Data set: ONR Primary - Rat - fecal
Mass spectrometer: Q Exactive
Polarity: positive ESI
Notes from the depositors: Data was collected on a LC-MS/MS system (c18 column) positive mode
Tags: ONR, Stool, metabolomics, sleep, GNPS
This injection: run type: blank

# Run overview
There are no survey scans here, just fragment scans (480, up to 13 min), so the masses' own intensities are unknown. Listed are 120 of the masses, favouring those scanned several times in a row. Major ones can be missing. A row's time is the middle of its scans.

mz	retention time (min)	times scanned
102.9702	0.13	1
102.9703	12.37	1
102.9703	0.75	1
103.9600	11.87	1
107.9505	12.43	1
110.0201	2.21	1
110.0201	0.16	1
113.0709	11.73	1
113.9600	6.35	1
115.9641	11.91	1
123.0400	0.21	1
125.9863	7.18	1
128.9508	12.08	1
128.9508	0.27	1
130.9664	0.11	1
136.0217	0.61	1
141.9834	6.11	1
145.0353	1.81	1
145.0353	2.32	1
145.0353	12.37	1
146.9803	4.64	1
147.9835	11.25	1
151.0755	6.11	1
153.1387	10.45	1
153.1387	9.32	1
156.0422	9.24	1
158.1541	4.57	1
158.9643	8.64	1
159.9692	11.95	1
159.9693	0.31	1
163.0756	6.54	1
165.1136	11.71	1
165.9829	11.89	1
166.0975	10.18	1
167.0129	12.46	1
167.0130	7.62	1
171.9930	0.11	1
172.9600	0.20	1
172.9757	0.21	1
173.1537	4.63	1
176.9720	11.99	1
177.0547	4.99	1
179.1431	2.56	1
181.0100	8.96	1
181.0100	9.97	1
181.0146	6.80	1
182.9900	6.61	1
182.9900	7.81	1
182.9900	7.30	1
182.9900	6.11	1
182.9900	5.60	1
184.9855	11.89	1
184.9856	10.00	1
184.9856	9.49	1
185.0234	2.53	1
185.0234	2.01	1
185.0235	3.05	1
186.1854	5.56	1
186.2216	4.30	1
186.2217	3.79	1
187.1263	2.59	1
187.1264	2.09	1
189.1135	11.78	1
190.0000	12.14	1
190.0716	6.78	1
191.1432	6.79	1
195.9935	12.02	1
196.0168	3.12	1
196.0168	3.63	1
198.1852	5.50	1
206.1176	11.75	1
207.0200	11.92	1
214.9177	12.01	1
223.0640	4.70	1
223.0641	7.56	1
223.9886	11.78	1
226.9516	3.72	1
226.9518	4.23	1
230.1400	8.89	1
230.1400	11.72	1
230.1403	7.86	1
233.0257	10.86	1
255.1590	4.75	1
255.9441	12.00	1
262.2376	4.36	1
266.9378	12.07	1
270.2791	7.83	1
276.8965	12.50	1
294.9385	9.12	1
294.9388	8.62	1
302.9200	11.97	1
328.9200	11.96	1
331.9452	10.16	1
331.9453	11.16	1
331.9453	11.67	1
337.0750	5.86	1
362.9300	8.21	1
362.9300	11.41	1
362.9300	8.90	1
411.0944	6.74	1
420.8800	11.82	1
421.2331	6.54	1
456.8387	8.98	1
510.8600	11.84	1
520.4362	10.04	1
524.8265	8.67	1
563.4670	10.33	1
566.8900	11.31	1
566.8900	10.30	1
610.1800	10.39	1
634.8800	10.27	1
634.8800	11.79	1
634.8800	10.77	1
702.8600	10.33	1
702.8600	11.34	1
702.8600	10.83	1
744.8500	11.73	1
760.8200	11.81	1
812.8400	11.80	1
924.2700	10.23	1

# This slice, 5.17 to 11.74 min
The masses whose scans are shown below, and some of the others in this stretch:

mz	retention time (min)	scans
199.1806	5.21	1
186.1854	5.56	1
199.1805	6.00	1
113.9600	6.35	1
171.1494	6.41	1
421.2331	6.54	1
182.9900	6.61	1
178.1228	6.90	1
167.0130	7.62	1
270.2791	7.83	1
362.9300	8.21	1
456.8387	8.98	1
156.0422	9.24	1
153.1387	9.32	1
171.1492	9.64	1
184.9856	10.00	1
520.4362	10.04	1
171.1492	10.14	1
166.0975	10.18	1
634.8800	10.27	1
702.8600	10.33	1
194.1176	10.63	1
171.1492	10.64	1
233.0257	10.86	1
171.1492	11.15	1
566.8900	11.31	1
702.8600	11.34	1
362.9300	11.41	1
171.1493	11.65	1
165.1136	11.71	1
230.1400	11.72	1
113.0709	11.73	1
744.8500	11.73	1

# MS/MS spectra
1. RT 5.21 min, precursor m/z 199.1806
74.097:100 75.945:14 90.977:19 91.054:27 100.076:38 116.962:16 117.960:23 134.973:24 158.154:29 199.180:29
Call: C11H23N2O+; most likely C11H22N2O as [M+H]+. No structure assigned. Class: Organic carbonic acids and derivatives.
Possible structures for C11H22N2O [M+H]+ (probability): 38% 3-cyclohexyl-1,1-diethylurea, CCN(CC)C(=O)NC1CCCCC1; 62% something else
Peak assignments: 74.097 C4H12N+; 91.054 C7H7+; 100.076 C5H10NO+; 158.154 C9H20NO+; 199.180 C11H23N2O+ (precursor)

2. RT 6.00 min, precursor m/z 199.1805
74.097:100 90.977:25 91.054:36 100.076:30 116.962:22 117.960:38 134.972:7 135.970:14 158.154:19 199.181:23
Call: C11H23N2O+; most likely C11H22N2O as [M+H]+. No structure assigned. Class: Organic carbonic acids and derivatives.
Possible structures for C11H22N2O [M+H]+ (probability): 38% 3-cyclohexyl-1,1-diethylurea, CCN(CC)C(=O)NC1CCCCC1; 62% something else
Peak assignments: 74.097 C4H12N+; 91.054 C7H7+; 100.076 C5H10NO+; 158.154 C9H20NO+; 199.181 C11H23N2O+ (precursor)

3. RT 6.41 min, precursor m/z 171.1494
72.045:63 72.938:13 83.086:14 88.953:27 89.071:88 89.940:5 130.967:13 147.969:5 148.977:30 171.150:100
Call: Composition C9H19N2O+; not identified further.
Possible structures for C9H18N2O [M+H]+ (probability): 38% 3-Cyclohexyl-1,1-dimethylurea, CN(C)C(=O)NC1CCCCC1; 62% something else
Peak assignments: 72.045 C3H6NO+; 83.086 C6H11+; 89.071 C3H9N2O+; 171.150 C9H19N2O+ (precursor)

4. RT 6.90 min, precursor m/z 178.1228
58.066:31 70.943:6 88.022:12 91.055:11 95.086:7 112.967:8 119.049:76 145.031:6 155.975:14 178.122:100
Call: Composition C11H16NO+; not identified further.
Possible structures for C11H16NO [M]+ (probability): 17% (3-formylphenyl)methyl-trimethylazanium, C[N+](C)(C)Cc1cccc(C=O)c1; 17% (2-formylphenyl)methyl-trimethylazanium, C[N+](C)(C)Cc1ccccc1C=O; 16% trimethyl(phenacyl)azanium, C[N+](C)(C)CC(=O)c1ccccc1; 4% (4-formylphenyl)methyl-trimethylazanium, C[N+](C)(C)Cc1ccc(C=O)cc1; 46% something else
Peak assignments: 58.066 C3H8N+; 91.055 C7H7+; 95.086 C7H11+; 119.049 C8H7O+; 178.122 C11H16NO+ (precursor)

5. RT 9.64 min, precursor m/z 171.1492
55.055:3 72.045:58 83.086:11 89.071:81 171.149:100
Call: C9H19N2O+; most likely C9H18N2O as [M+H]+. No structure assigned.
Possible structures for C9H18N2O [M+H]+ (probability): 28% 3-Cyclohexyl-1,1-dimethylurea, CN(C)C(=O)NC1CCCCC1; 72% something else
Peak assignments: 55.055 C4H7+; 72.045 C3H6NO+; 83.086 C6H11+; 89.071 C3H9N2O+; 171.149 C9H19N2O+ (precursor)

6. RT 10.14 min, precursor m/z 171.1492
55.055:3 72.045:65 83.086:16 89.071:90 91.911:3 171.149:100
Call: C9H19N2O+; most likely C9H18N2O as [M+H]+. No structure assigned.
Possible structures for C9H18N2O [M+H]+ (probability): 28% 3-Cyclohexyl-1,1-dimethylurea, CN(C)C(=O)NC1CCCCC1; 72% something else
Peak assignments: 72.045 C3H6NO+; 83.086 C6H11+; 89.071 C3H9N2O+; 171.149 C9H19N2O+ (precursor)

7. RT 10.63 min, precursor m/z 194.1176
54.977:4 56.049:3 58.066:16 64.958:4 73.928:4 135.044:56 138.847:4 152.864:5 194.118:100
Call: Composition C11H16NO2+; not identified further.
Possible structures for C11H16NO2 [M]+ (probability): 21% (4-carboxyphenyl)methyl-trimethylazanium, C[N+](C)(C)Cc1ccc(C(=O)O)cc1; 19% (3-carboxyphenyl)methyl-trimethylazanium, C[N+](C)(C)Cc1cccc(C(=O)O)c1; 60% something else
Peak assignments: 56.049 C3H6N+; 58.066 C3H8N+; 135.044 C8H7O2+; 194.118 C11H16NO2+ (precursor)

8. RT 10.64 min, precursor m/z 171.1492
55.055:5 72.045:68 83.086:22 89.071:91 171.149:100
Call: C9H19N2O+; most likely C9H18N2O as [M+H]+. No structure assigned.
Possible structures for C9H18N2O [M+H]+ (probability): 28% 3-Cyclohexyl-1,1-dimethylurea, CN(C)C(=O)NC1CCCCC1; 72% something else
Peak assignments: 55.055 C4H7+; 72.045 C3H6NO+; 83.086 C6H11+; 89.071 C3H9N2O+; 171.149 C9H19N2O+ (precursor)

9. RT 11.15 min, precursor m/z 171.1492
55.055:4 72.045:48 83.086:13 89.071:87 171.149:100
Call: C9H19N2O+; most likely C9H18N2O as [M+H]+. No structure assigned.
Possible structures for C9H18N2O [M+H]+ (probability): 28% 3-Cyclohexyl-1,1-dimethylurea, CN(C)C(=O)NC1CCCCC1; 72% something else
Peak assignments: 55.055 C4H7+; 72.045 C3H6NO+; 83.086 C6H11+; 89.071 C3H9N2O+; 171.149 C9H19N2O+ (precursor)

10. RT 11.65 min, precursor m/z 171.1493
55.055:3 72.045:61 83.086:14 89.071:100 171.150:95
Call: C9H19N2O+; most likely C9H18N2O as [M+H]+. No structure assigned.
Possible structures for C9H18N2O [M+H]+ (probability): 28% 3-Cyclohexyl-1,1-dimethylurea, CN(C)C(=O)NC1CCCCC1; 72% something else
Peak assignments: 72.045 C3H6NO+; 83.086 C6H11+; 89.071 C3H9N2O+; 171.150 C9H19N2O+ (precursor)

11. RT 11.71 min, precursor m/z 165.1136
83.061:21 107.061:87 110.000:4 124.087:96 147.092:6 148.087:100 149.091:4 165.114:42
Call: Composition C8H13N4+; not identified further.
Peak assignments: 83.061 C4H7N2+; 107.061 C6H7N2+; 124.087 C6H10N3+; 148.087 C8H10N3+; 165.114 C8H13N4+ (precursor)

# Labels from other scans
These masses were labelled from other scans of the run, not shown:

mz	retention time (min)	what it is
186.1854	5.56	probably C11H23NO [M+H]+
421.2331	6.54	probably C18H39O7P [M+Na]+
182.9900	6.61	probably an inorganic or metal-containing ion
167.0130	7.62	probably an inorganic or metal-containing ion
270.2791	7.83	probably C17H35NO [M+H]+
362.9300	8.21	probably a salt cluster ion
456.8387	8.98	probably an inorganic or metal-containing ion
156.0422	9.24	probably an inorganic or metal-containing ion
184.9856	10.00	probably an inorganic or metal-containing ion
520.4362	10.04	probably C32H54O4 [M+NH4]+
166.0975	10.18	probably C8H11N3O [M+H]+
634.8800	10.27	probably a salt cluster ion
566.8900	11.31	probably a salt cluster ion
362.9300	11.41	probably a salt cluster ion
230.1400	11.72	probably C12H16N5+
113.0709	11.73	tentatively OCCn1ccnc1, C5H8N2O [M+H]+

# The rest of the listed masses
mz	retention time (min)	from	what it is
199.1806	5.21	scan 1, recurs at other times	probably C11H22N2O [M+H]+ (perhaps background, or a peak's tail)
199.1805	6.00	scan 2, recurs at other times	probably C11H22N2O [M+H]+ (perhaps background, or a peak's tail)
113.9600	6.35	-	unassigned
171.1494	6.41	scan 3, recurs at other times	C9H19N2O+ (perhaps background, or a peak's tail)
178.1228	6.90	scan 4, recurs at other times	C11H16NO+ (perhaps background, or a peak's tail)
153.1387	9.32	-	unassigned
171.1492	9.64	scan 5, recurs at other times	probably C9H18N2O [M+H]+ (perhaps background, or a peak's tail)
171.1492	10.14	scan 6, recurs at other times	probably C9H18N2O [M+H]+ (perhaps background, or a peak's tail)
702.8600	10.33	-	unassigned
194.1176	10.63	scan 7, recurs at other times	C11H16NO2+ (perhaps background, or a peak's tail)
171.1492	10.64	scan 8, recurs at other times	probably C9H18N2O [M+H]+ (perhaps background, or a peak's tail)
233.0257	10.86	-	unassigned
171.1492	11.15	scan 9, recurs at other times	probably C9H18N2O [M+H]+ (perhaps background, or a peak's tail)
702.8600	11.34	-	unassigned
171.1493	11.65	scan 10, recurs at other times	probably C9H18N2O [M+H]+ (perhaps background, or a peak's tail)
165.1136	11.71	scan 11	C8H13N4+
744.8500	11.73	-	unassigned